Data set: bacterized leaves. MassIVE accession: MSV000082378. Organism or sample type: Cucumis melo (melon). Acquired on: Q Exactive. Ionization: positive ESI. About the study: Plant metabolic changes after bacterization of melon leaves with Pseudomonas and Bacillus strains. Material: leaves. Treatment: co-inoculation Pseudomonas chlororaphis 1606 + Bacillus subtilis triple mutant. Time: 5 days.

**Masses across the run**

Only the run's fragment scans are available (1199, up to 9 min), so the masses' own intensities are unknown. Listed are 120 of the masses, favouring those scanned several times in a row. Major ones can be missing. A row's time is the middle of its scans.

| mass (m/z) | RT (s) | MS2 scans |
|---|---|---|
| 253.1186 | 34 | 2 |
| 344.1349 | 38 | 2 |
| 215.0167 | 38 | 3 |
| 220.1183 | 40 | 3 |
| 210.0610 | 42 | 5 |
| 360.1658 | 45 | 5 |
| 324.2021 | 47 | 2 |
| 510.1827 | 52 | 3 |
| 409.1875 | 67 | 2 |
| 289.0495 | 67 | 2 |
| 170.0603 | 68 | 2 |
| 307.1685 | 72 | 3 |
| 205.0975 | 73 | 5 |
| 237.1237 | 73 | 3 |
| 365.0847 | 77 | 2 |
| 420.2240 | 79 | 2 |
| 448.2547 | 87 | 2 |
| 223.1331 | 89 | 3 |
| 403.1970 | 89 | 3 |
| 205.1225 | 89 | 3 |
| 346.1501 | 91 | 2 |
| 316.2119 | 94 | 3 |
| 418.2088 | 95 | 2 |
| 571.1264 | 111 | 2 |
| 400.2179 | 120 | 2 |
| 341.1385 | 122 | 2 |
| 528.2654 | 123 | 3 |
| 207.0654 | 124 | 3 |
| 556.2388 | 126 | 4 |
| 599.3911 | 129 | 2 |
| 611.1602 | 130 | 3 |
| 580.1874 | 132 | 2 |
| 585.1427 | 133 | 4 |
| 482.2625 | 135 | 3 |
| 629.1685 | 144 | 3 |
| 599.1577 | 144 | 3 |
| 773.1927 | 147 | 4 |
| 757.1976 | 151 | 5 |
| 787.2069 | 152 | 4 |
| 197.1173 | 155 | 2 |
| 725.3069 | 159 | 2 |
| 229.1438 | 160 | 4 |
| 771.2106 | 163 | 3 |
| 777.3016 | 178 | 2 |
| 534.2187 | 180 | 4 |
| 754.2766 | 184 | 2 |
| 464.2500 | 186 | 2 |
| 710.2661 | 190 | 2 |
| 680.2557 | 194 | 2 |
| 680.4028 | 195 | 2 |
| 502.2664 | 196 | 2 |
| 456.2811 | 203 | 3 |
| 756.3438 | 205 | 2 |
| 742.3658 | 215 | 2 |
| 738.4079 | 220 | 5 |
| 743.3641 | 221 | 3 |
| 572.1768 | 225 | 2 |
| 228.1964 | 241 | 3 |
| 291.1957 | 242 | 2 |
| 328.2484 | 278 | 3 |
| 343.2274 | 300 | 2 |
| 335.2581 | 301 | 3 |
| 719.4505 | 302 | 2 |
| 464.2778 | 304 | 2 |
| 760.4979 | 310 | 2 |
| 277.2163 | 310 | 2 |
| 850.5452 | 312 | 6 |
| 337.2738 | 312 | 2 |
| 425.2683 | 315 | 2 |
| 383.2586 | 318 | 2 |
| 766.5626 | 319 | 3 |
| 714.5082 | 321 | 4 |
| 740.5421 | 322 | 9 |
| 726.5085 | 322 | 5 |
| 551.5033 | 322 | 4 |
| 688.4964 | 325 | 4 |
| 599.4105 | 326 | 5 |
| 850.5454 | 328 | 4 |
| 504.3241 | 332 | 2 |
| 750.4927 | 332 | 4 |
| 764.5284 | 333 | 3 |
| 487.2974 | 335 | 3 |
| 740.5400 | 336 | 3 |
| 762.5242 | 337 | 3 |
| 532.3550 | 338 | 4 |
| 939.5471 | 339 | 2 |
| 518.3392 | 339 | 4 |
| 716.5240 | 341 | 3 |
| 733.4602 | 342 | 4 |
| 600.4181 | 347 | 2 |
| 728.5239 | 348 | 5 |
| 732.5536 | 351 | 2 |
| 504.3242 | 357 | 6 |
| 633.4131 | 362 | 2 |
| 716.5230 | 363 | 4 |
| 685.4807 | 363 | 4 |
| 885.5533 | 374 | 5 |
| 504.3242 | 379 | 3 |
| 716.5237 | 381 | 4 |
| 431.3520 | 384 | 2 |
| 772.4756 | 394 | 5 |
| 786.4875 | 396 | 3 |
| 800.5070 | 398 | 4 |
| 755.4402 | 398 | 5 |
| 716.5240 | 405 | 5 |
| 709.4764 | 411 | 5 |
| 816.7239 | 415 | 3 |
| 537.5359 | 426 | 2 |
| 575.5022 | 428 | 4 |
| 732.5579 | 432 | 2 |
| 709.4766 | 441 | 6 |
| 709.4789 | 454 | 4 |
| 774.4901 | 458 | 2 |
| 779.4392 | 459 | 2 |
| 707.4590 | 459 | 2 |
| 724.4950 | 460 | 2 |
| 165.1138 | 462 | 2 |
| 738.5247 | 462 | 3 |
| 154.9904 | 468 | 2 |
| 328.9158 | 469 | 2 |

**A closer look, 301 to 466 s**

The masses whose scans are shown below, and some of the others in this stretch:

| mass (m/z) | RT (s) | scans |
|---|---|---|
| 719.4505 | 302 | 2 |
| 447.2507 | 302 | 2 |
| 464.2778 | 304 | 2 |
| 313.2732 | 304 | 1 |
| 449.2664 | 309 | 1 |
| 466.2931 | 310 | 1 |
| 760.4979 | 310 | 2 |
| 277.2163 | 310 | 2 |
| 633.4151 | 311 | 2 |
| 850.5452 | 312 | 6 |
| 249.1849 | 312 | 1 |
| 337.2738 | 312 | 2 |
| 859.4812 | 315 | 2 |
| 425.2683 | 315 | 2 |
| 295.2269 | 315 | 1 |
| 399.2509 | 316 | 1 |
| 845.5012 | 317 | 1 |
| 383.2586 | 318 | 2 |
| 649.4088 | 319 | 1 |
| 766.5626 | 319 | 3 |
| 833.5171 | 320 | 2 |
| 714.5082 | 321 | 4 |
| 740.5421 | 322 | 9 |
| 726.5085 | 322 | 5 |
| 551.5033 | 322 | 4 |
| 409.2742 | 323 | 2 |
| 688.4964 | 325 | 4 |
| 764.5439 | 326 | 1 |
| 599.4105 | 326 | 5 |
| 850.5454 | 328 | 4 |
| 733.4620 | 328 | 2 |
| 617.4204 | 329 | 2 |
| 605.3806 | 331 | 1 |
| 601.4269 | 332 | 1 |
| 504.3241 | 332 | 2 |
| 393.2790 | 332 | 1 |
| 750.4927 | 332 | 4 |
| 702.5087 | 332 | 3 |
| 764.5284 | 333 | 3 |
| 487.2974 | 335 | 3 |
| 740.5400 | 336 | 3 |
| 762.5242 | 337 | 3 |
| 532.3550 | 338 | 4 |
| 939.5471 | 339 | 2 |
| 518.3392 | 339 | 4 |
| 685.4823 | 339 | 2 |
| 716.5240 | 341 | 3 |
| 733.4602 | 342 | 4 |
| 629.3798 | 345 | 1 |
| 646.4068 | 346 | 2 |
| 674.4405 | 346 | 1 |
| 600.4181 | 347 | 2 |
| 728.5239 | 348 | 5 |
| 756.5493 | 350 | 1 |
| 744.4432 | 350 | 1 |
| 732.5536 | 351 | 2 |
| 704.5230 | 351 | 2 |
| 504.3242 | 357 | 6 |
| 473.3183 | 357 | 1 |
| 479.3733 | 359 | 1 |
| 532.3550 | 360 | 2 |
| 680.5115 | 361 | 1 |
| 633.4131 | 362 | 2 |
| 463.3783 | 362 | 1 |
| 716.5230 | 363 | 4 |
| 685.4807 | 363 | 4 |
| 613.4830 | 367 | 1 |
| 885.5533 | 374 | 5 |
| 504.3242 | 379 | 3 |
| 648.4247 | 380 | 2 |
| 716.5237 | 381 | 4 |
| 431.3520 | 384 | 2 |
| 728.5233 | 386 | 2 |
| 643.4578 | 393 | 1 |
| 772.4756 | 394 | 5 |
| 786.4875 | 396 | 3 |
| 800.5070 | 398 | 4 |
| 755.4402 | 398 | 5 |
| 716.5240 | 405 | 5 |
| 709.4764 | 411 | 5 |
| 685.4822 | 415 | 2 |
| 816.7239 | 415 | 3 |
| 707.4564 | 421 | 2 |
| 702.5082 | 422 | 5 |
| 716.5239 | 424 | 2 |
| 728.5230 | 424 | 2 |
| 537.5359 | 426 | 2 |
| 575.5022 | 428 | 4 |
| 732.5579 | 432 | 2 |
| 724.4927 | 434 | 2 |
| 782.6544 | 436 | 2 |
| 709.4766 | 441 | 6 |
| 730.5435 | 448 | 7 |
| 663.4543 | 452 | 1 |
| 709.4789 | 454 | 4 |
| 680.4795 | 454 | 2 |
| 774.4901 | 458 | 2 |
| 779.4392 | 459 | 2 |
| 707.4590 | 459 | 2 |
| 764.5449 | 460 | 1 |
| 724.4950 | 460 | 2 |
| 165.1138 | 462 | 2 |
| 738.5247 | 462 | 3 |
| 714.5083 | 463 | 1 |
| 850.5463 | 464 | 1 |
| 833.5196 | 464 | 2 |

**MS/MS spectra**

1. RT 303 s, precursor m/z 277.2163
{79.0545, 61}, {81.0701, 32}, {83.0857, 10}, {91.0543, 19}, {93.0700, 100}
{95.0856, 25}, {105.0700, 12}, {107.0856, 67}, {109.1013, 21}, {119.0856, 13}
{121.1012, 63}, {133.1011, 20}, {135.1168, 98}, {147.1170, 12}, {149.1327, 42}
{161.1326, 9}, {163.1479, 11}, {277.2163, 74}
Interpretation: The ion is C18H29O2+.
Peak formulas, by exact mass:
- 277.2163 C18H29O2+ precursor
- 163.1479 C12H19+
- 161.1326 C12H17+
- 149.1327 C11H17+
- 147.1170 C11H15+
- 135.1168 C10H15+
- 133.1011 C10H13+
- 121.1012 C9H13+
- 119.0856 C9H11+
- 109.1013 C8H13+
- 107.0856 C8H11+
- 105.0700 C8H9+
- 95.0856 C7H11+
- 93.0700 C7H9+
- 91.0543 C7H7+
- 83.0857 C6H11+
- 81.0701 C6H9+
- 79.0545 C6H7+

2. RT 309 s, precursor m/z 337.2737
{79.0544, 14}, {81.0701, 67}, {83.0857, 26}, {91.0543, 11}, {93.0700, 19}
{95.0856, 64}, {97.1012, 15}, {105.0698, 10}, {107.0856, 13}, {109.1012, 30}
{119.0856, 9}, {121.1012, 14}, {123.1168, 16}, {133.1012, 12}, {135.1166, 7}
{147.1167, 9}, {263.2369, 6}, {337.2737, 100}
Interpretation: The ion is C21H37O3+.
Peak formulas, by exact mass:
- 337.2737 C21H37O3+ precursor
- 263.2369 C18H31O+ (loss of C3H6O2)
- 147.1167 C11H15+
- 135.1166 C10H15+
- 133.1012 C10H13+
- 123.1168 C9H15+
- 121.1012 C9H13+
- 119.0856 C9H11+
- 109.1012 C8H13+
- 107.0856 C8H11+
- 105.0698 C8H9+
- 97.1012 C7H13+
- 95.0856 C7H11+
- 93.0700 C7H9+
- 91.0543 C7H7+
- 83.0857 C6H11+
- 81.0701 C6H9+
- 79.0544 C6H7+

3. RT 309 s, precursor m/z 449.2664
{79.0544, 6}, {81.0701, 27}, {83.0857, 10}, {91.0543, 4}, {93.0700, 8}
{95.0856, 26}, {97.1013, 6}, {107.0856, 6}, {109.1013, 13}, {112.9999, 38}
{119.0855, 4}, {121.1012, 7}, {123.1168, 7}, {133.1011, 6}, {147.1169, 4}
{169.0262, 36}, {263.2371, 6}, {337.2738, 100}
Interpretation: Likely formula C22H41O7P ([M+H]+, ion C22H42O7P+). Class: Glycerophospholipids.
Peak formulas, by exact mass:
- 337.2738 C21H37O3+
- 263.2371 C18H31O+
- 169.0262 C4H10O5P+
- 147.1169 C11H15+
- 133.1011 C10H13+
- 123.1168 C9H15+
- 121.1012 C9H13+
- 119.0855 C9H11+
- 112.9999 CH6O4P+
- 109.1013 C8H13+
- 107.0856 C8H11+
- 97.1013 C7H13+
- 95.0856 C7H11+
- 93.0700 C7H9+
- 83.0857 C6H11+
- 81.0701 C6H9+
- 79.0544 C6H7+
Ranked candidates for C22H41O7P [M+H]+:
- CCCCCC=CCC=CCCCCCCCC(=O)OCC(O)COP(=O)(O)OC, p=0.44
- CCCCCC=CCC=CCCCCCCCC(=O)OC(CO)COP(=O)(O)OC (in silico), p=0.05
- something else, p=0.51

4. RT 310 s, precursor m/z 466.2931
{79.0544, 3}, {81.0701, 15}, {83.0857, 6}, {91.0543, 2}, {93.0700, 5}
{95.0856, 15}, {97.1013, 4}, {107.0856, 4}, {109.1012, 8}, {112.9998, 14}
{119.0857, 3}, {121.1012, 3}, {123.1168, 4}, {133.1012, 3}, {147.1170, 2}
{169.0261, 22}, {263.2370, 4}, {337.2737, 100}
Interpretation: Appears at about the same time as scan 3, and the two masses fit one molecule, C22H41O7P, as [M+H]+ there and [M+NH4]+ here. [M+NH4]+ of C22H41O7P; a weak lead is CCCCCC=CCC=CCCCCCCCC(=O)OCC(O)COP(=O)(O)OC or something close to it. Class: Glycerophospholipids.
Peak formulas, by exact mass:
- 337.2737 C21H37O3+
- 263.2370 C18H31O+
- 169.0261 C4H10O5P+
- 123.1168 C9H15+
- 112.9998 CH6O4P+
- 109.1012 C8H13+
- 97.1013 C7H13+
- 95.0856 C7H11+
- 93.0700 C7H9+
- 83.0857 C6H11+
- 81.0701 C6H9+

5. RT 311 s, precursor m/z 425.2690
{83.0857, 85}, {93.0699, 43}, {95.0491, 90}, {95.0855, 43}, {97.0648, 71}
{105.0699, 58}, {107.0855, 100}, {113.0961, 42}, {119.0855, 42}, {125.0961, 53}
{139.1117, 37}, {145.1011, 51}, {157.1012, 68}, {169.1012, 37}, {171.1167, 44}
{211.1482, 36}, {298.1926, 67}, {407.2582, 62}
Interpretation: The ion is C27H37O4+.
Peak formulas, by exact mass:
- 407.2582 C27H35O3+ (loss of H2O)
- 298.1926 C20H26O2+•
- 211.1482 C16H19+
- 171.1167 C13H15+
- 169.1012 C13H13+
- 157.1012 C12H13+
- 145.1011 C11H13+
- 139.1117 C9H15O+
- 125.0961 C8H13O+
- 119.0855 C9H11+
- 113.0961 C7H13O+
- 107.0855 C8H11+
- 105.0699 C8H9+
- 97.0648 C6H9O+
- 95.0855 C7H11+
- 95.0491 C6H7O+
- 93.0699 C7H9+
- 83.0857 C6H11+

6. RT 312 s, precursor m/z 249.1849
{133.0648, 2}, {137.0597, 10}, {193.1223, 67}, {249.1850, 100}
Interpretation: [M+H]+ of C16H24O2, probably 3',5'-Bis(tert-butyl)-4'-hydroxyacetophenone, CC(=O)c1cc(C(C)(C)C)c(O)c(C(C)(C)C)c1.
Peak formulas, by exact mass:
- 249.1850 C16H25O2+ precursor
- 193.1223 C12H17O2+ (*c1cc(C(C)=O)cc(C(C)(C)C)c1O)
- 137.0597 C8H9O2+
Ranked candidates for C16H24O2 [M+H]+:
- 3',5'-Bis(tert-butyl)-4'-hydroxyacetophenone, CC(=O)c1cc(C(C)(C)C)c(O)c(C(C)(C)C)c1, p=0.86
- 1-(3,5-dibutyl-4-hydroxyphenyl)ethanone, CCCCc1cc(C(C)=O)cc(CCCC)c1O, p=0.04
- something else, p=0.10

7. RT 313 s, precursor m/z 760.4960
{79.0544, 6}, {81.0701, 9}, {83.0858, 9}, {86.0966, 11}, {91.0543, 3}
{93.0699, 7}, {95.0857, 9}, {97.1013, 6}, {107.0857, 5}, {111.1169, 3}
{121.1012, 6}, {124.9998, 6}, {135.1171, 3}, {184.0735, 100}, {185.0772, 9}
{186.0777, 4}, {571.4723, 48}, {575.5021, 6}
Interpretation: Small ions: 121.1012 C9H13+, 97.1013 C7H13+, 95.0857 C7H11+, 93.0699 C7H9+, 86.0966 C5H12N+, 83.0858 C6H11+, 81.0701 C6H9+, 79.0544 C6H7+.

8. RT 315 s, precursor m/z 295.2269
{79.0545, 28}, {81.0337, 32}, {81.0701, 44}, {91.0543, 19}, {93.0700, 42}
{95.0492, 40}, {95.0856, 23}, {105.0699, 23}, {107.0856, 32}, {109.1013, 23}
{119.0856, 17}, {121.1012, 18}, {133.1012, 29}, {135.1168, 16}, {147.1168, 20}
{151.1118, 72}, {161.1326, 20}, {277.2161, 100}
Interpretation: Tentatively the lipid FA 18:3;O (C18H30O3, [M+H]+).
Peak formulas, by exact mass:
- 277.2161 C18H29O2+ (loss of H2O)
- 161.1326 C12H17+
- 151.1118 C10H15O+
- 147.1168 C11H15+
- 135.1168 C10H15+
- 133.1012 C10H13+
- 121.1012 C9H13+
- 119.0856 C9H11+
- 109.1013 C8H13+
- 107.0856 C8H11+
- 105.0699 C8H9+
- 95.0856 C7H11+
- 95.0492 C6H7O+
- 93.0700 C7H9+
- 91.0543 C7H7+
- 81.0701 C6H9+
- 81.0337 C5H5O+
- 79.0545 C6H7+

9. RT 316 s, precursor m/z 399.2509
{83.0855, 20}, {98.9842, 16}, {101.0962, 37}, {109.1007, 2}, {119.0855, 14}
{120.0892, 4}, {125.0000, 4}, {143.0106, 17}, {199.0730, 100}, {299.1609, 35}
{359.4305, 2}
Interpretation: Level 3: C18H39O7P | [M+H]+ | Tri(butoxyethyl)phosphate or isomer | O(CCOCCCC)P(=O)(OCCOCCCC)OCCOCCCC. Class: Organic acids and derivatives / Organic phosphoric acids and derivatives.
Peak formulas, by exact mass:
- 299.1609 C12H28O6P+
- 199.0730 C6H16O5P+
- 143.0106 C2H8O5P+
- 125.0000 C2H6O4P+
- 101.0962 C6H13O+
- 98.9842 H4O4P+
- 83.0855 C6H11+

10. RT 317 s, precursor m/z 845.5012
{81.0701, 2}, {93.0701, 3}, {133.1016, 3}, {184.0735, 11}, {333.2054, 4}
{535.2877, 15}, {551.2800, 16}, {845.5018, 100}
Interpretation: Small ions: 133.1016 C10H13+, 93.0701 C7H9+, 81.0701 C6H9+.

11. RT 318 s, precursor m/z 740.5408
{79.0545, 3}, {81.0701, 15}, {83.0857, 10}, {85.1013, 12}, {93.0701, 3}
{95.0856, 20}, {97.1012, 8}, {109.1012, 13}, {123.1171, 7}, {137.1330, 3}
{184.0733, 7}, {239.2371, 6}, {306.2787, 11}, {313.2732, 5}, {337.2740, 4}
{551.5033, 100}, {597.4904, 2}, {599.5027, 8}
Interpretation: [M+NH4]+ of PG 32:0, C38H75O10P (rule-based lipid annotation). Only the total of carbons and double bonds is known.
Peak formulas, by exact mass:
- 551.5033 C35H67O4+
- 313.2732 C19H37O3+
- 306.2787 C20H36NO+
- 239.2371 C16H31O+
- 123.1171 C9H15+
- 109.1012 C8H13+
- 97.1012 C7H13+
- 95.0856 C7H11+
- 85.1013 C6H13+
- 83.0857 C6H11+
- 81.0701 C6H9+

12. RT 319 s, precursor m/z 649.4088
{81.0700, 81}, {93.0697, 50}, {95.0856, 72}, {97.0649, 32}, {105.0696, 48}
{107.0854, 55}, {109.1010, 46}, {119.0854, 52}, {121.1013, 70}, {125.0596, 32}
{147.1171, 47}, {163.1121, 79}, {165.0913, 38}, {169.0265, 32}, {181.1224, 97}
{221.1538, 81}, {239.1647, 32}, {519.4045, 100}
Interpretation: Formula candidates: C33H62O10P+, score 0.37; C40H57O7+, score 0.23. Small ions: 165.0913 C10H13O2+, 163.1121 C11H15O+, 147.1171 C11H15+, 125.0596 C7H9O2+, 121.1013 C9H13+, 119.0854 C9H11+, 109.1010 C8H13+, 107.0854 C8H11+, 105.0696 C8H9+, 97.0649 C6H9O+, 95.0856 C7H11+, 93.0697 C7H9+, 81.0700 C6H9+.

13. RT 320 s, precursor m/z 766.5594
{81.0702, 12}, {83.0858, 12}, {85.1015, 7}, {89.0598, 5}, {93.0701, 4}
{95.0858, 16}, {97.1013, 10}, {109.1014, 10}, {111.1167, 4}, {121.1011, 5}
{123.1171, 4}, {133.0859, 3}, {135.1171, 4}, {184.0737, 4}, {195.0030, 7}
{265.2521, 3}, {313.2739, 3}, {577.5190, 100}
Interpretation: Level 3: PG 34:1 | C40H77O10P | [M+NH4]+.
Peak formulas, by exact mass:
- 577.5190 C37H69O4+
- 121.1011 C9H13+
- 111.1167 C8H15+
- 109.1014 C8H13+
- 97.1013 C7H13+
- 95.0858 C7H11+
- 85.1015 C6H13+
- 83.0858 C6H11+
- 81.0702 C6H9+

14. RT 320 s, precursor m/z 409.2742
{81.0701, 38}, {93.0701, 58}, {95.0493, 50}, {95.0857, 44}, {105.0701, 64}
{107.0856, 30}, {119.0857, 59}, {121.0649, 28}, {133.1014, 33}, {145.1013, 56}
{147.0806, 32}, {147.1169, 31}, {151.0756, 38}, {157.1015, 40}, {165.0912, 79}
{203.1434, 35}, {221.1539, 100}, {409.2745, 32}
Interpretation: Likely formula C27H36O3 ([M+H]+, ion C27H37O3+).
Peak formulas, by exact mass:
- 409.2745 C27H37O3+ precursor
- 221.1539 C14H21O2+
- 203.1434 C14H19O+
- 165.0912 C10H13O2+
- 157.1015 C12H13+
- 151.0756 C9H11O2+
- 147.1169 C11H15+
- 147.0806 C10H11O+
- 145.1013 C11H13+
- 133.1014 C10H13+
- 121.0649 C8H9O+
- 119.0857 C9H11+
- 107.0856 C8H11+
- 105.0701 C8H9+
- 95.0857 C7H11+
- 95.0493 C6H7O+
- 93.0701 C7H9+
- 81.0701 C6H9+
Ranked candidates for C27H36O3 [M+H]+:
- Apo-10'-violaxanthal, CC(C=CC=O)=CC=CC=C(C)C=CC=C(C)C=CC12OC1(C)CC(O)CC2(C)C, p=0.23
- CC(C=CC=O)=CC=CC=C(C)C=CC=C(C)C1C=C2C(C)(C)CC(O)CC2(C)O1 (in silico), p=0.05
- CC(=O)CCCC(C)(C)C(=O)C=CC(C)=CC=CC(C)=CC=CC=C(C)C=CC=O, p=0.03
- something else, p=0.69

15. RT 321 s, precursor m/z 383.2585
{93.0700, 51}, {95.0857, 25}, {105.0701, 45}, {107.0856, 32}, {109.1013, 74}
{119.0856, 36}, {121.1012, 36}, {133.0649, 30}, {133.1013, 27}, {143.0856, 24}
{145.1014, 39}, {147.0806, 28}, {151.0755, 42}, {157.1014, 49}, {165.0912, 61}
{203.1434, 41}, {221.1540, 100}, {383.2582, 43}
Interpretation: The ion is C25H35O3+.
Peak formulas, by exact mass:
- 383.2582 C25H35O3+ precursor
- 221.1540 C14H21O2+
- 203.1434 C14H19O+
- 165.0912 C10H13O2+
- 157.1014 C12H13+
- 151.0755 C9H11O2+
- 147.0806 C10H11O+
- 145.1014 C11H13+
- 143.0856 C11H11+
- 133.1013 C10H13+
- 133.0649 C9H9O+
- 121.1012 C9H13+
- 119.0856 C9H11+
- 109.1013 C8H13+
- 107.0856 C8H11+
- 105.0701 C8H9+
- 95.0857 C7H11+
- 93.0700 C7H9+

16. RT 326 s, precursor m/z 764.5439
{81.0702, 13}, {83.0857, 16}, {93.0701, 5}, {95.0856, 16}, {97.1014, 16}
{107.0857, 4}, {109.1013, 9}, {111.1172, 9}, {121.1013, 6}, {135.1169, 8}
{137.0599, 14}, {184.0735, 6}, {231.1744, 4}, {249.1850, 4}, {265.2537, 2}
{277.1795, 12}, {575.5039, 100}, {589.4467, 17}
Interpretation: PG 34:2, C40H75O10P, [M+NH4]+; phosphatidylglycerol (or its isomer BMP) by its class-specific fragments.
Peak formulas, by exact mass:
- 575.5039 C37H67O4+
- 277.1795 C17H25O3+
- 249.1850 C16H25O2+
- 231.1744 C16H23O+
- 137.0599 C8H9O2+
- 135.1169 C10H15+
- 121.1013 C9H13+
- 111.1172 C8H15+
- 109.1013 C8H13+
- 107.0857 C8H11+
- 97.1014 C7H13+
- 95.0856 C7H11+
- 93.0701 C7H9+
- 83.0857 C6H11+
- 81.0702 C6H9+

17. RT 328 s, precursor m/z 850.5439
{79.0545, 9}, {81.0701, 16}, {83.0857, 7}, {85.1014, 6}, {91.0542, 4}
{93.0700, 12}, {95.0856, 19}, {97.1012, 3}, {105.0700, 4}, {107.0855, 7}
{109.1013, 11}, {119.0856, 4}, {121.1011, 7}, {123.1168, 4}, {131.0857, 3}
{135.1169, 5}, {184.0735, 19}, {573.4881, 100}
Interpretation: Lipid: PI 34:3 (C43H77O13P, [M+NH4]+).
Peak formulas, by exact mass:
- 573.4881 C37H65O4+
- 135.1169 C10H15+
- 123.1168 C9H15+
- 121.1011 C9H13+
- 109.1013 C8H13+
- 107.0855 C8H11+
- 105.0700 C8H9+
- 95.0856 C7H11+
- 93.0700 C7H9+
- 85.1014 C6H13+
- 83.0857 C6H11+
- 81.0701 C6H9+
- 79.0545 C6H7+

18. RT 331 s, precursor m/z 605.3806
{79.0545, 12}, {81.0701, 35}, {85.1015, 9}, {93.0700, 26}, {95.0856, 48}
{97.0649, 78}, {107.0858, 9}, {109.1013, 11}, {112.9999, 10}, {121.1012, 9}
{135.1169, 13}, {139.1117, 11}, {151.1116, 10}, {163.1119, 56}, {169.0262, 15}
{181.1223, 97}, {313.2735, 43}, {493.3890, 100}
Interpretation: Formula candidates: C33H53N2O8+, score 0.48. Small ions: 163.1119 C11H15O+, 151.1116 C10H15O+, 139.1117 C9H15O+, 135.1169 C10H15+, 121.1012 C9H13+, 109.1013 C8H13+, 107.0858 C8H11+, 97.0649 C6H9O+, 95.0856 C7H11+, 93.0700 C7H9+, 85.1015 C6H13+, 81.0701 C6H9+, 79.0545 C6H7+.

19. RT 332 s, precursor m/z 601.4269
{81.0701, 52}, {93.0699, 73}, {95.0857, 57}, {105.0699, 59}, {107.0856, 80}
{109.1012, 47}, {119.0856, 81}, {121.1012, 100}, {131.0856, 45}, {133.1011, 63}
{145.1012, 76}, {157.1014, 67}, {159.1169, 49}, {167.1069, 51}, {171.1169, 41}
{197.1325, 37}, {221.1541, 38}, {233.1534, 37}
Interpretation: The ion is C40H57O4+. Class: Prenol lipids.
Peak formulas, by exact mass:
- 233.1534 C15H21O2+
- 221.1541 C14H21O2+
- 197.1325 C15H17+
- 171.1169 C13H15+
- 167.1069 C10H15O2+
- 159.1169 C12H15+
- 157.1014 C12H13+
- 145.1012 C11H13+
- 133.1011 C10H13+
- 131.0856 C10H11+
- 121.1012 C9H13+
- 119.0856 C9H11+
- 109.1012 C8H13+
- 107.0856 C8H11+
- 105.0699 C8H9+
- 95.0857 C7H11+
- 93.0699 C7H9+
- 81.0701 C6H9+

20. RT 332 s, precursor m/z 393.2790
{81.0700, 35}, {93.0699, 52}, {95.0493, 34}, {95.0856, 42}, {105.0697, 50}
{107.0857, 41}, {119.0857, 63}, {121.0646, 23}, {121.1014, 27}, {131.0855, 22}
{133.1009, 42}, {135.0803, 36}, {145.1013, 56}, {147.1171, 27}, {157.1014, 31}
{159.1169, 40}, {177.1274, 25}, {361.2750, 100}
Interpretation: Likely formula C27H36O2 ([M+H]+, ion C27H37O2+). Class: Prenol lipids.
Peak formulas, by exact mass:
- 177.1274 C12H17O+
- 159.1169 C12H15+
- 157.1014 C12H13+
- 147.1171 C11H15+
- 145.1013 C11H13+
- 135.0803 C9H11O+
- 133.1009 C10H13+
- 131.0855 C10H11+
- 121.1014 C9H13+
- 121.0646 C8H9O+
- 119.0857 C9H11+
- 107.0857 C8H11+
- 105.0697 C8H9+
- 95.0856 C7H11+
- 95.0493 C6H7O+
- 93.0699 C7H9+
- 81.0700 C6H9+
Ranked candidates for C27H36O2 [M+H]+:
- 3-hydroxy-10'-apo-alpha-carotenal, CC(C=CC=O)=CC=CC=C(C)C=CC=C(C)C=CC1C(C)=CC(O)CC1(C)C, p=0.37
- something else, p=0.63

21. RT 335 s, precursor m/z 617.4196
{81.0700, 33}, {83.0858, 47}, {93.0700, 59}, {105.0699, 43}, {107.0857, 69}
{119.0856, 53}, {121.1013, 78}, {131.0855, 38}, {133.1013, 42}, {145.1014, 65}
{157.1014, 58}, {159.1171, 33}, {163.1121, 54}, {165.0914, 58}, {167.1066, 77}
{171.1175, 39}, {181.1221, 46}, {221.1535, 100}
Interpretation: Ion formula probably C40H57O5+.
Peak formulas, by exact mass:
- 221.1535 C14H21O2+
- 181.1221 C11H17O2+
- 171.1175 C13H15+
- 167.1066 C10H15O2+
- 165.0914 C10H13O2+
- 163.1121 C11H15O+
- 159.1171 C12H15+
- 157.1014 C12H13+
- 145.1014 C11H13+
- 133.1013 C10H13+
- 131.0855 C10H11+
- 121.1013 C9H13+
- 119.0856 C9H11+
- 107.0857 C8H11+
- 105.0699 C8H9+
- 93.0700 C7H9+
- 83.0858 C6H11+
- 81.0700 C6H9+

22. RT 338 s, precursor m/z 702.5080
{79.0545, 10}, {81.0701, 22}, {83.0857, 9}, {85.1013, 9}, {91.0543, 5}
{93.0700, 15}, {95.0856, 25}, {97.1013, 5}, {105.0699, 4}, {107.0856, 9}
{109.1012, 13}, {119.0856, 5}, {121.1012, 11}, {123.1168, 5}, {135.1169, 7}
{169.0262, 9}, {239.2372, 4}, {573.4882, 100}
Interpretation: The ion is C38H73NO8P+. Class: Glycerophospholipids.
Peak formulas, by exact mass:
- 573.4882 C37H65O4+
- 239.2372 C16H31O+
- 169.0262 C4H10O5P+
- 135.1169 C10H15+
- 123.1168 C9H15+
- 121.1012 C9H13+
- 119.0856 C9H11+
- 109.1012 C8H13+
- 107.0856 C8H11+
- 105.0699 C8H9+
- 97.1013 C7H13+
- 95.0856 C7H11+
- 93.0700 C7H9+
- 91.0543 C7H7+
- 85.1013 C6H13+
- 83.0857 C6H11+
- 81.0701 C6H9+
- 79.0545 C6H7+

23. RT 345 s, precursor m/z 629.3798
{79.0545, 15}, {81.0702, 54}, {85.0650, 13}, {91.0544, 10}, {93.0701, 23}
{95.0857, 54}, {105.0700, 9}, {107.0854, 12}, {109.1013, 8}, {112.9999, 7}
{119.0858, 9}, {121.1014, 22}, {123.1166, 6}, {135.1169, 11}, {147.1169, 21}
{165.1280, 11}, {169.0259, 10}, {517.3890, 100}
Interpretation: Formula candidates: C35H53N2O8+, score 0.32. Small ions: 165.1280 C11H17O+, 147.1169 C11H15+, 135.1169 C10H15+, 123.1166 C9H15+, 121.1014 C9H13+, 119.0858 C9H11+, 109.1013 C8H13+, 107.0854 C8H11+, 105.0700 C8H9+, 95.0857 C7H11+, 93.0701 C7H9+, 91.0544 C7H7+, 85.0650 C5H9O+, 81.0702 C6H9+, 79.0545 C6H7+.

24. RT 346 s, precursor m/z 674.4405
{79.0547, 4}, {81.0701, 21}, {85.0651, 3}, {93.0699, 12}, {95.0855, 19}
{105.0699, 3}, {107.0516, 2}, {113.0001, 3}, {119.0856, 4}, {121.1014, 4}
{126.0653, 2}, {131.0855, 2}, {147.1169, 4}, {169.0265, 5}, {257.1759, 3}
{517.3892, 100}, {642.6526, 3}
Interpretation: Formula candidates: C37H65KNO7+, score 0.12. Small ions: 95.0855 C7H11+, 93.0699 C7H9+, 81.0701 C6H9+.

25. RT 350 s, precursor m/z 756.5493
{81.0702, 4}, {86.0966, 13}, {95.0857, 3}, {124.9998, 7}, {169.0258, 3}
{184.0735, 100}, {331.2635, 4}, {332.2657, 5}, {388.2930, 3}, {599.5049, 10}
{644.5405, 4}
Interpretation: Formula candidates: C41H79N3O5PS+, score 0.10. Small ions: 86.0966 C5H12N+.

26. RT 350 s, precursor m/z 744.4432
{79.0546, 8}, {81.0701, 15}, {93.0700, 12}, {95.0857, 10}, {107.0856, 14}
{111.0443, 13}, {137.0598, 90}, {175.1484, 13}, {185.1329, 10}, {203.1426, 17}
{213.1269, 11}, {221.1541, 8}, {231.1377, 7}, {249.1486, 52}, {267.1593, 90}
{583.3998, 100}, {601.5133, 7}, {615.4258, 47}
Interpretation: Formula candidates: C40H62N3O10+, score 0.13. Small ions: 111.0443 C6H7O2+, 107.0856 C8H11+, 95.0857 C7H11+, 93.0700 C7H9+, 81.0701 C6H9+, 79.0546 C6H7+.

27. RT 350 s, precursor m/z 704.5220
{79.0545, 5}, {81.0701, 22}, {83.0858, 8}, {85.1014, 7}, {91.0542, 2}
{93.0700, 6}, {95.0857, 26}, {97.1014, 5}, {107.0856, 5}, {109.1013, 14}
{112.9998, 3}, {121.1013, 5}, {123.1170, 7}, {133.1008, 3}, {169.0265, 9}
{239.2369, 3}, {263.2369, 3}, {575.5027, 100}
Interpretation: The ion is C38H75NO8P+. Class: Glycerophospholipids.
Peak formulas, by exact mass:
- 575.5027 C37H67O4+
- 169.0265 C4H10O5P+
- 123.1170 C9H15+
- 121.1013 C9H13+
- 109.1013 C8H13+
- 107.0856 C8H11+
- 97.1014 C7H13+
- 95.0857 C7H11+
- 93.0700 C7H9+
- 85.1014 C6H13+
- 83.0858 C6H11+
- 81.0701 C6H9+
- 79.0545 C6H7+

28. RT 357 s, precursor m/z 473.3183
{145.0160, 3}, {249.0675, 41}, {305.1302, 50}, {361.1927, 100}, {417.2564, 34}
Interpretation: Likely formula C29H45O3P ([M+H]+, ion C29H46O3P+).
Peak formulas, by exact mass:
- 417.2564 C25H38O3P+ (loss of C4H8)
- 361.1927 C21H30O3P+
- 305.1302 C17H22O3P+
- 249.0675 C13H14O3P+
Ranked candidates for C29H45O3P [M+H]+:
- CC(C)(C)c1ccc(OP(C)(=O)Oc2ccc(C(C)(C)C)cc2C(C)(C)C)c(C(C)(C)C)c1, p=0.25
- bis(2,4-ditert-butylphenyl) methyl phosphite, COP(Oc1ccc(C(C)(C)C)cc1C(C)(C)C)Oc1ccc(C(C)(C)C)cc1C(C)(C)C, p=0.14
- Cc1cc(C(C)(C)C)c(OP(O)Oc2ccc(C(C)(C)C)cc2C(C)(C)C)c(C(C)(C)C)c1, p=0.11
- something else, p=0.50

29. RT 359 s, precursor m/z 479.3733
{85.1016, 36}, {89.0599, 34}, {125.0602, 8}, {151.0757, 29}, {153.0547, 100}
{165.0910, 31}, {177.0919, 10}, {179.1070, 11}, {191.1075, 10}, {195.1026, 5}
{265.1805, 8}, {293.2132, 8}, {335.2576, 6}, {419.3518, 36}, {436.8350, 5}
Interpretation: Likely formula C29H50O5 ([M+H]+, ion C29H51O5+).
Peak formulas, by exact mass:
- 419.3518 C27H47O3+ (loss of C2H4O2)
- 335.2576 C21H35O3+
- 265.1805 C16H25O3+
- 195.1026 C11H15O3+
- 191.1075 C12H15O2+
- 179.1070 C11H15O2+
- 177.0919 C11H13O2+
- 165.0910 C10H13O2+
- 153.0547 C8H9O3+
- 151.0757 C9H11O2+
- 125.0602 C7H9O2+
- 85.1016 C6H13+

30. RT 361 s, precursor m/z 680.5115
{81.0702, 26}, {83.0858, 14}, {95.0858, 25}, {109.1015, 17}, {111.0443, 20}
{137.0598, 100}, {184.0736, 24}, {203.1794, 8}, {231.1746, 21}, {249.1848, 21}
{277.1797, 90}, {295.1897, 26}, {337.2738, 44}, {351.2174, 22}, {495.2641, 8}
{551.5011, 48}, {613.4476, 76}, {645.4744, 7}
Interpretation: Likely formula C39H66O8 ([M+NH4]+, ion C39H70NO8+).
Peak formulas, by exact mass:
- 645.4744 C39H65O7+ (loss of H2O + NH3)
- 613.4476 C38H61O6+
- 351.2174 C20H31O5+
- 337.2738 C21H37O3+
- 295.1897 C17H27O4+
- 277.1797 C17H25O3+
- 249.1848 C16H25O2+
- 231.1746 C16H23O+
- 203.1794 C15H23+
- 137.0598 C8H9O2+
- 111.0443 C6H7O2+
- 109.1015 C8H13+
- 95.0858 C7H11+
- 83.0858 C6H11+
- 81.0702 C6H9+

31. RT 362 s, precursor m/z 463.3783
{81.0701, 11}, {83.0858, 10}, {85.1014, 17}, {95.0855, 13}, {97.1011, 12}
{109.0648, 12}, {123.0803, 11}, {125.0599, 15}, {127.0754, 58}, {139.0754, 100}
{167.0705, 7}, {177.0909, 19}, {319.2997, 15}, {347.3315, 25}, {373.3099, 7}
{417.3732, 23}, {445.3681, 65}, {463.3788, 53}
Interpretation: The ion is C29H51O4+.
Peak formulas, by exact mass:
- 463.3788 C29H51O4+ precursor
- 445.3681 C29H49O3+ (loss of H2O)
- 417.3732 C28H49O2+ (loss of CH2O2)
- 373.3099 C25H41O2+ (loss of C4H10O2)
- 347.3315 C24H43O+
- 319.2997 C22H39O+
- 177.0909 C11H13O2+
- 167.0705 C9H11O3+
- 139.0754 C8H11O2+
- 127.0754 C7H11O2+
- 125.0599 C7H9O2+
- 123.0803 C8H11O+
- 109.0648 C7H9O+
- 97.1011 C7H13+
- 95.0855 C7H11+
- 85.1014 C6H13+
- 83.0858 C6H11+
- 81.0701 C6H9+

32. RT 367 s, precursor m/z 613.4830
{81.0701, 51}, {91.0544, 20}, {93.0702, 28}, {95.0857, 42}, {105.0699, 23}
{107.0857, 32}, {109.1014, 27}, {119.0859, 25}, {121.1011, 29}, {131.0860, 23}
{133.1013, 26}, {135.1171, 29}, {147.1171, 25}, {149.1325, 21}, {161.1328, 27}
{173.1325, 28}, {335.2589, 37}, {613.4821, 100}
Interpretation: Likely formula C39H64O5 ([M+H]+, ion C39H65O5+).
Peak formulas, by exact mass:
- 613.4821 C39H65O5+ precursor
- 335.2589 C21H35O3+
- 173.1325 C13H17+
- 161.1328 C12H17+
- 149.1325 C11H17+
- 147.1171 C11H15+
- 135.1171 C10H15+
- 133.1013 C10H13+
- 131.0860 C10H11+
- 121.1011 C9H13+
- 119.0859 C9H11+
- 109.1014 C8H13+
- 107.0857 C8H11+
- 105.0699 C8H9+
- 95.0857 C7H11+
- 93.0702 C7H9+
- 91.0544 C7H7+
- 81.0701 C6H9+

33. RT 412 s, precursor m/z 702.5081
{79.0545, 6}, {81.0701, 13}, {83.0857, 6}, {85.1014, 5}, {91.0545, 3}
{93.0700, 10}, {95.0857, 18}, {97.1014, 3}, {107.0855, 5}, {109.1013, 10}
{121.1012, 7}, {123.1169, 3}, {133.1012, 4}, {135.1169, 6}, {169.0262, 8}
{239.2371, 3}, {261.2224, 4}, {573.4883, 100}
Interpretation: The ion is C38H73NO8P+.
Peak formulas, by exact mass:
- 573.4883 C37H65O4+
- 169.0262 C4H10O5P+
- 135.1169 C10H15+
- 121.1012 C9H13+
- 109.1013 C8H13+
- 107.0855 C8H11+
- 95.0857 C7H11+
- 93.0700 C7H9+
- 85.1014 C6H13+
- 83.0857 C6H11+
- 81.0701 C6H9+
- 79.0545 C6H7+

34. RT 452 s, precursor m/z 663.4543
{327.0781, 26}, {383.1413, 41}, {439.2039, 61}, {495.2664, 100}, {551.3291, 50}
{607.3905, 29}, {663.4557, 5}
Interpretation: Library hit: Tris(2,4-di-tert-butylphenyl)phosphate; C42H63O4P; [M+H]+; CC(C)(C)c1cc(C(C)(C)C)ccc1OP(=O)(Oc1ccc(C(C)(C)C)cc1C(C)(C)C)Oc1ccc(C(C)(C)C)cc1C(C)(C)C. (Organic phosphoric acids and derivatives).
Peak formulas, by exact mass:
- 663.4557 C42H64O4P+ precursor
- 607.3905 C38H56O4P+ (loss of C4H8)
- 551.3291 C34H48O4P+
- 495.2664 C30H40O4P+
- 439.2039 C26H32O4P+
- 383.1413 C22H24O4P+

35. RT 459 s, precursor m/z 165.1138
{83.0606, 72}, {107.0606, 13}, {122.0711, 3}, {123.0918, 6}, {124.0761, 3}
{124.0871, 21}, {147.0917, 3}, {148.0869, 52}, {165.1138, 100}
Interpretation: The ion is C8H13N4+.
Peak formulas, by exact mass:
- 165.1138 C8H13N4+ precursor
- 148.0869 C8H10N3+ (loss of NH3)
- 124.0871 C6H10N3+ (loss of C2H3N)
- 123.0918 C7H11N2+ (loss of CH2N2)
- 107.0606 C6H7N2+ (loss of C2H6N2)
- 83.0606 C4H7N2+ (loss of C4H6N2)

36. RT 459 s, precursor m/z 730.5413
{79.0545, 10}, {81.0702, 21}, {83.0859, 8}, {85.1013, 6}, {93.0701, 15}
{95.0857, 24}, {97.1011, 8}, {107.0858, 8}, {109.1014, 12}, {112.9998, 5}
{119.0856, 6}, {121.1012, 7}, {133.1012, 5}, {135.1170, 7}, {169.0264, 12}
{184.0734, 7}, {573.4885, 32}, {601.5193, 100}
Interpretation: The ion is C40H77NO8P+. Class: Glycerophospholipids.
Peak formulas, by exact mass:
- 601.5193 C39H69O4+
- 573.4885 C37H65O4+
- 184.0734 C5H15NO4P+
- 169.0264 C4H10O5P+
- 135.1170 C10H15+
- 133.1012 C10H13+
- 121.1012 C9H13+
- 119.0856 C9H11+
- 112.9998 CH6O4P+
- 109.1014 C8H13+
- 107.0858 C8H11+
- 97.1011 C7H13+
- 95.0857 C7H11+
- 93.0701 C7H9+
- 85.1013 C6H13+
- 83.0859 C6H11+
- 81.0702 C6H9+
- 79.0545 C6H7+

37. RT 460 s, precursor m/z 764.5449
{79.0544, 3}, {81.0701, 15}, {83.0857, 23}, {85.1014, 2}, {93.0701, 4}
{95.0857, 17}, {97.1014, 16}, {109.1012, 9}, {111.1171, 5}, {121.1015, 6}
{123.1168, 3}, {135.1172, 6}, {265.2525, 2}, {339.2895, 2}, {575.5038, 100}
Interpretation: Level 3: PG 34:2 | C40H75O10P | [M+NH4]+.
Peak formulas, by exact mass:
- 575.5038 C37H67O4+
- 135.1172 C10H15+
- 121.1015 C9H13+
- 111.1171 C8H15+
- 109.1012 C8H13+
- 97.1014 C7H13+
- 95.0857 C7H11+
- 93.0701 C7H9+
- 83.0857 C6H11+
- 81.0701 C6H9+

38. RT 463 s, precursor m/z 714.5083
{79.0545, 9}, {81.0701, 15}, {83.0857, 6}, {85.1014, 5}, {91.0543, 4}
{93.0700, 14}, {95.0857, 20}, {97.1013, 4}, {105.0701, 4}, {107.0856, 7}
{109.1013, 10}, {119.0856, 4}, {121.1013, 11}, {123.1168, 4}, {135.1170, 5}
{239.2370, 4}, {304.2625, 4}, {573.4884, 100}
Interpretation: Level 3: PE 34:3 | C39H72NO8P | [M+H]+.
Peak formulas, by exact mass:
- 573.4884 C37H65O4+
- 239.2370 C16H31O+
- 135.1170 C10H15+
- 121.1013 C9H13+
- 109.1013 C8H13+
- 107.0856 C8H11+
- 97.1013 C7H13+
- 95.0857 C7H11+
- 93.0700 C7H9+
- 91.0543 C7H7+
- 85.1014 C6H13+
- 83.0857 C6H11+
- 81.0701 C6H9+
- 79.0545 C6H7+

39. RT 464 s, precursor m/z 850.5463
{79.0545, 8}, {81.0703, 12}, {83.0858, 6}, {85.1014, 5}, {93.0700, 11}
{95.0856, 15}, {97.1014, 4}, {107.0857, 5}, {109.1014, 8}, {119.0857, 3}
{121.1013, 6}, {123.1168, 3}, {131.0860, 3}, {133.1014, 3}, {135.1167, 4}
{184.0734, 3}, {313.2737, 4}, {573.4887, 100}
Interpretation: [M+NH4]+ of PI 34:3, C43H77O13P (rule-based lipid annotation). Sum composition; the individual chains are not resolved.
Peak formulas, by exact mass:
- 573.4887 C37H65O4+
- 313.2737 C19H37O3+
- 135.1167 C10H15+
- 121.1013 C9H13+
- 109.1014 C8H13+
- 107.0857 C8H11+
- 95.0856 C7H11+
- 93.0700 C7H9+
- 85.1014 C6H13+
- 83.0858 C6H11+
- 81.0703 C6H9+
- 79.0545 C6H7+

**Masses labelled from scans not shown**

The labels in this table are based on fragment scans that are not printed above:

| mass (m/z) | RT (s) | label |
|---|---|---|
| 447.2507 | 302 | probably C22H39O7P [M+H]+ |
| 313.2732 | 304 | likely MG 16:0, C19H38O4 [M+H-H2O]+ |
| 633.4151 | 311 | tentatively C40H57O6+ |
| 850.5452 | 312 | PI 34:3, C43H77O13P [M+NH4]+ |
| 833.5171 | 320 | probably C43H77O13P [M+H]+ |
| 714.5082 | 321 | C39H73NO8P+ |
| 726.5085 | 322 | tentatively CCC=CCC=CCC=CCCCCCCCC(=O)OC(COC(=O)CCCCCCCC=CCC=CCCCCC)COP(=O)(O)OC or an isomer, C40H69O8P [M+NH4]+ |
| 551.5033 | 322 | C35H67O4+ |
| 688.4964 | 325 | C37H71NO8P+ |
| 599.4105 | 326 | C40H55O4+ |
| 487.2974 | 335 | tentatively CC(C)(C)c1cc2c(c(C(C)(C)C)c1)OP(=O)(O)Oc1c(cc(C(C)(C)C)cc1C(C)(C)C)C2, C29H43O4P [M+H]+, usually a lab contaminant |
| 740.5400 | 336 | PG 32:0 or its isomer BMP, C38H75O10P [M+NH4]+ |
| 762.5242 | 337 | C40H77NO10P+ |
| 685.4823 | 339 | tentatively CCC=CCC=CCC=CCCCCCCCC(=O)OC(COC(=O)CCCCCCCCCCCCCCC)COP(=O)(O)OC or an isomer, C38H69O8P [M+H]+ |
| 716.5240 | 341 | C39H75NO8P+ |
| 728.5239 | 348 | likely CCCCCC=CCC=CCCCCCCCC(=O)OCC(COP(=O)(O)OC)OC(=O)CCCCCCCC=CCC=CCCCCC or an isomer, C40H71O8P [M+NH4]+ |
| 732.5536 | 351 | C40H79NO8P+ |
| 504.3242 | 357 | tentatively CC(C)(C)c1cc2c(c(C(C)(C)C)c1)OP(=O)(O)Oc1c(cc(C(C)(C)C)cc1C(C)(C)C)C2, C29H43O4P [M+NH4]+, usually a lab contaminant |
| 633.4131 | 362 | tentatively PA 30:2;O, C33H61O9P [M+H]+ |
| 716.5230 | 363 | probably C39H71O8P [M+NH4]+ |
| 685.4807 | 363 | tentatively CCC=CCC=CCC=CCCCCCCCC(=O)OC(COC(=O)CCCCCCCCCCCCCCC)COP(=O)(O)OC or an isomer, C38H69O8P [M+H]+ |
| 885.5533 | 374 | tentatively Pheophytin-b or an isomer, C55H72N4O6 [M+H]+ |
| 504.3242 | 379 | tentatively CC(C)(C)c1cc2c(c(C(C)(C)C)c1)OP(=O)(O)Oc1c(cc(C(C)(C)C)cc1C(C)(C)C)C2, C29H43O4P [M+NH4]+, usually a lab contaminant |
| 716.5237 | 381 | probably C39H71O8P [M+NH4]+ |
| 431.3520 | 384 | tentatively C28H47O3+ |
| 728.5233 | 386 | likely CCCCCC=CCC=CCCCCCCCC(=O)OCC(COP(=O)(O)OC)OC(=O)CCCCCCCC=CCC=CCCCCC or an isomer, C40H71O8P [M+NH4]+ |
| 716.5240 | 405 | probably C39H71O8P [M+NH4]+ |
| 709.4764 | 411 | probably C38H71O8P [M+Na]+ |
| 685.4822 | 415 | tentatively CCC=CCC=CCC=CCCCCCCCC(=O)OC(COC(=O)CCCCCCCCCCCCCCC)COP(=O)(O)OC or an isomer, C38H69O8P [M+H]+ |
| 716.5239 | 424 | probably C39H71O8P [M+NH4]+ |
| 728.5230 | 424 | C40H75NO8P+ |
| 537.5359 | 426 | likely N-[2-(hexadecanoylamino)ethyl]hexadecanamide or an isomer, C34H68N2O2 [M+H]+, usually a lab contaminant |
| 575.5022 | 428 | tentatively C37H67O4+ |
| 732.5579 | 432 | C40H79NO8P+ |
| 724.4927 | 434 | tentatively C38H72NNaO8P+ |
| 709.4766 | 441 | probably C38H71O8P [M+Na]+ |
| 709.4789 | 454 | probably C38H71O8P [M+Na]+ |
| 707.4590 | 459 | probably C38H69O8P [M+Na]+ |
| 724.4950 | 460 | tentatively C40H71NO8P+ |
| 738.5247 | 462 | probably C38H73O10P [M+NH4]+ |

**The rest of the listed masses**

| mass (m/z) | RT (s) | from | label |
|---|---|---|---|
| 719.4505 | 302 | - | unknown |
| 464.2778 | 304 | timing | probably [M+NH4]+ of the molecule that gives 447.2507 (C22H39O7P) |
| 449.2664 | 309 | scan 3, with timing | probably [M+H]+ of the molecule that gives 466.2931 (tentatively CCCCCC=CCC=CCCCCCCCC(=O)OCC(O)COP(=O)(O)OC or an isomer) |
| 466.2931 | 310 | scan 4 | tentatively CCCCCC=CCC=CCCCCCCCC(=O)OCC(O)COP(=O)(O)OC or an isomer, C22H41O7P [M+NH4]+ |
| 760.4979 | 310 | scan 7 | unknown |
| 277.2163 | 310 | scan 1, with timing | probably [M+H-H2O]+ of the molecule that gives 295.2269 (tentatively FA 18:3;O) |
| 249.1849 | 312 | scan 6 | likely 3',5'-Bis(tert-butyl)-4'-hydroxyacetophenone, C16H24O2 [M+H]+, usually a lab contaminant |
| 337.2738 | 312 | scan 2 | C21H37O3+ |
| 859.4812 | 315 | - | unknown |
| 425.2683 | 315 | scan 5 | C27H37O4+ |
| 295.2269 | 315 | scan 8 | tentatively FA 18:3;O, C18H30O3 [M+H]+ |
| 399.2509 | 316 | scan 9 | tentatively Tri(butoxyethyl)phosphate or an isomer, C18H39O7P [M+H]+, usually a lab contaminant |
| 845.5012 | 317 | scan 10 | unknown |
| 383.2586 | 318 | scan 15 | C25H35O3+ |
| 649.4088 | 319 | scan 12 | unknown |
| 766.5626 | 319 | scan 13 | PG 34:1 or its isomer BMP, C40H77O10P [M+NH4]+ |
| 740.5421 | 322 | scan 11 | PG 32:0 or its isomer BMP, C38H75O10P [M+NH4]+ |
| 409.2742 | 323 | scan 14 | probably C27H36O3 [M+H]+ |
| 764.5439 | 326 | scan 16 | PG 34:2 or its isomer BMP, C40H75O10P [M+NH4]+ |
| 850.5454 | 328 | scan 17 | PI 34:3, C43H77O13P [M+NH4]+ |
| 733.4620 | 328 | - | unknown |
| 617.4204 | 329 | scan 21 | tentatively C40H57O5+ |
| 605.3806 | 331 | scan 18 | unknown |
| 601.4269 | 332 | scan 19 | C40H57O4+ |
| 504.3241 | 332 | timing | probably [M+NH4]+ of the molecule that gives 487.2974 (C29H43O4P), usually a lab contaminant |
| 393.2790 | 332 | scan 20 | probably C27H36O2 [M+H]+ |
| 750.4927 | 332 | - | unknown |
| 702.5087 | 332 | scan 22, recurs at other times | C38H73NO8P+ (perhaps background, or a peak's tail) |
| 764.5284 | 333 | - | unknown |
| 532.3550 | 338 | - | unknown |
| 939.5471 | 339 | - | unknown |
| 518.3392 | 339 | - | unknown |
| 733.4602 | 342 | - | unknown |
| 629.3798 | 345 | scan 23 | unknown |
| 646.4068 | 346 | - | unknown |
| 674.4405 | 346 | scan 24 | unknown |
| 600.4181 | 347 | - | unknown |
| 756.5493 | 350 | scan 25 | unknown |
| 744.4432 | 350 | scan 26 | unknown |
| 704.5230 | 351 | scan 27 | C38H75NO8P+ |
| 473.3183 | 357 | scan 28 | probably C29H45O3P [M+H]+ |
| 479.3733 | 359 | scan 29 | probably C29H50O5 [M+H]+ |
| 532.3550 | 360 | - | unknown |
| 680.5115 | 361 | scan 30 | probably C39H66O8 [M+NH4]+ |
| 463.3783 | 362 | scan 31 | C29H51O4+ |
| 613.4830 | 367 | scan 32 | probably C39H64O5 [M+H]+ |
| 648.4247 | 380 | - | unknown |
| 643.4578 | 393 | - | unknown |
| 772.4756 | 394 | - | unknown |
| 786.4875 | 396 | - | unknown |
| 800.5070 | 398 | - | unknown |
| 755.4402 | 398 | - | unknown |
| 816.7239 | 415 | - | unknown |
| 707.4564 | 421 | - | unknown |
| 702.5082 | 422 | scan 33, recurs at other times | C38H73NO8P+ (perhaps background, or a peak's tail) |
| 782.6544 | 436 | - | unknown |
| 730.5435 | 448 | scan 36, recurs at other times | C40H77NO8P+ (perhaps background, or a peak's tail) |
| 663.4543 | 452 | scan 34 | putatively Tris(2,4-di-tert-butylphenyl)phosphate, C42H63O4P [M+H]+, usually a lab contaminant |
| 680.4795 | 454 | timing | probably [M+NH4]+ of the molecule that gives 663.4543 (putatively Tris(2,4-di-tert-butylphenyl)phosphate), usually a lab contaminant |
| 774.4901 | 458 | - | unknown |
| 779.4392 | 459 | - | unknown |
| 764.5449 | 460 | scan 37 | PG 34:2 or its isomer BMP, C40H75O10P [M+NH4]+ |
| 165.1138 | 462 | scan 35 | C8H13N4+ |
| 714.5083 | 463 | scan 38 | PE 34:3, C39H72NO8P [M+H]+ |
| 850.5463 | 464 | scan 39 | PI 34:3, C43H77O13P [M+NH4]+ |
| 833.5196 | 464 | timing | probably [M+H]+ of the molecule that gives 850.5463 (PI 34:3) |

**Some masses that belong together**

- At 302 s, 2 masses probably come from one molecule, C22H39O7P: 447.2507 [M+H]+ and 464.2778 [M+NH4]+.
- At 310 s, 2 masses probably come from one molecule, tentatively CCCCCC=CCC=CCCCCCCCC(=O)OCC(O)COP(=O)(O)OC or an isomer (C22H41O7P): 466.2931 [M+NH4]+ and 449.2664 [M+H]+.
- At 315 s, 2 masses probably come from one molecule, tentatively FA 18:3;O (C18H30O3): 295.2269 [M+H]+ and 277.2163 [M+H-H2O]+.
- At 335 s, 2 masses probably come from one molecule, tentatively CC(C)(C)c1cc2c(c(C(C)(C)C)c1)OP(=O)(O)Oc1c(cc(C(C)(C)C)cc1C(C)(C)C)C2 (C29H43O4P), usually a lab contaminant: 487.2974 [M+H]+ and 504.3241 [M+NH4]+.
- At 452 s, 2 masses probably come from one molecule, putatively Tris(2,4-di-tert-butylphenyl)phosphate (C42H63O4P), usually a lab contaminant: 663.4543 [M+H]+ and 680.4795 [M+NH4]+.
- At 464 s, 2 masses probably come from one molecule, PI 34:3 (C43H77O13P): 850.5463 [M+NH4]+ and 833.5196 [M+H]+.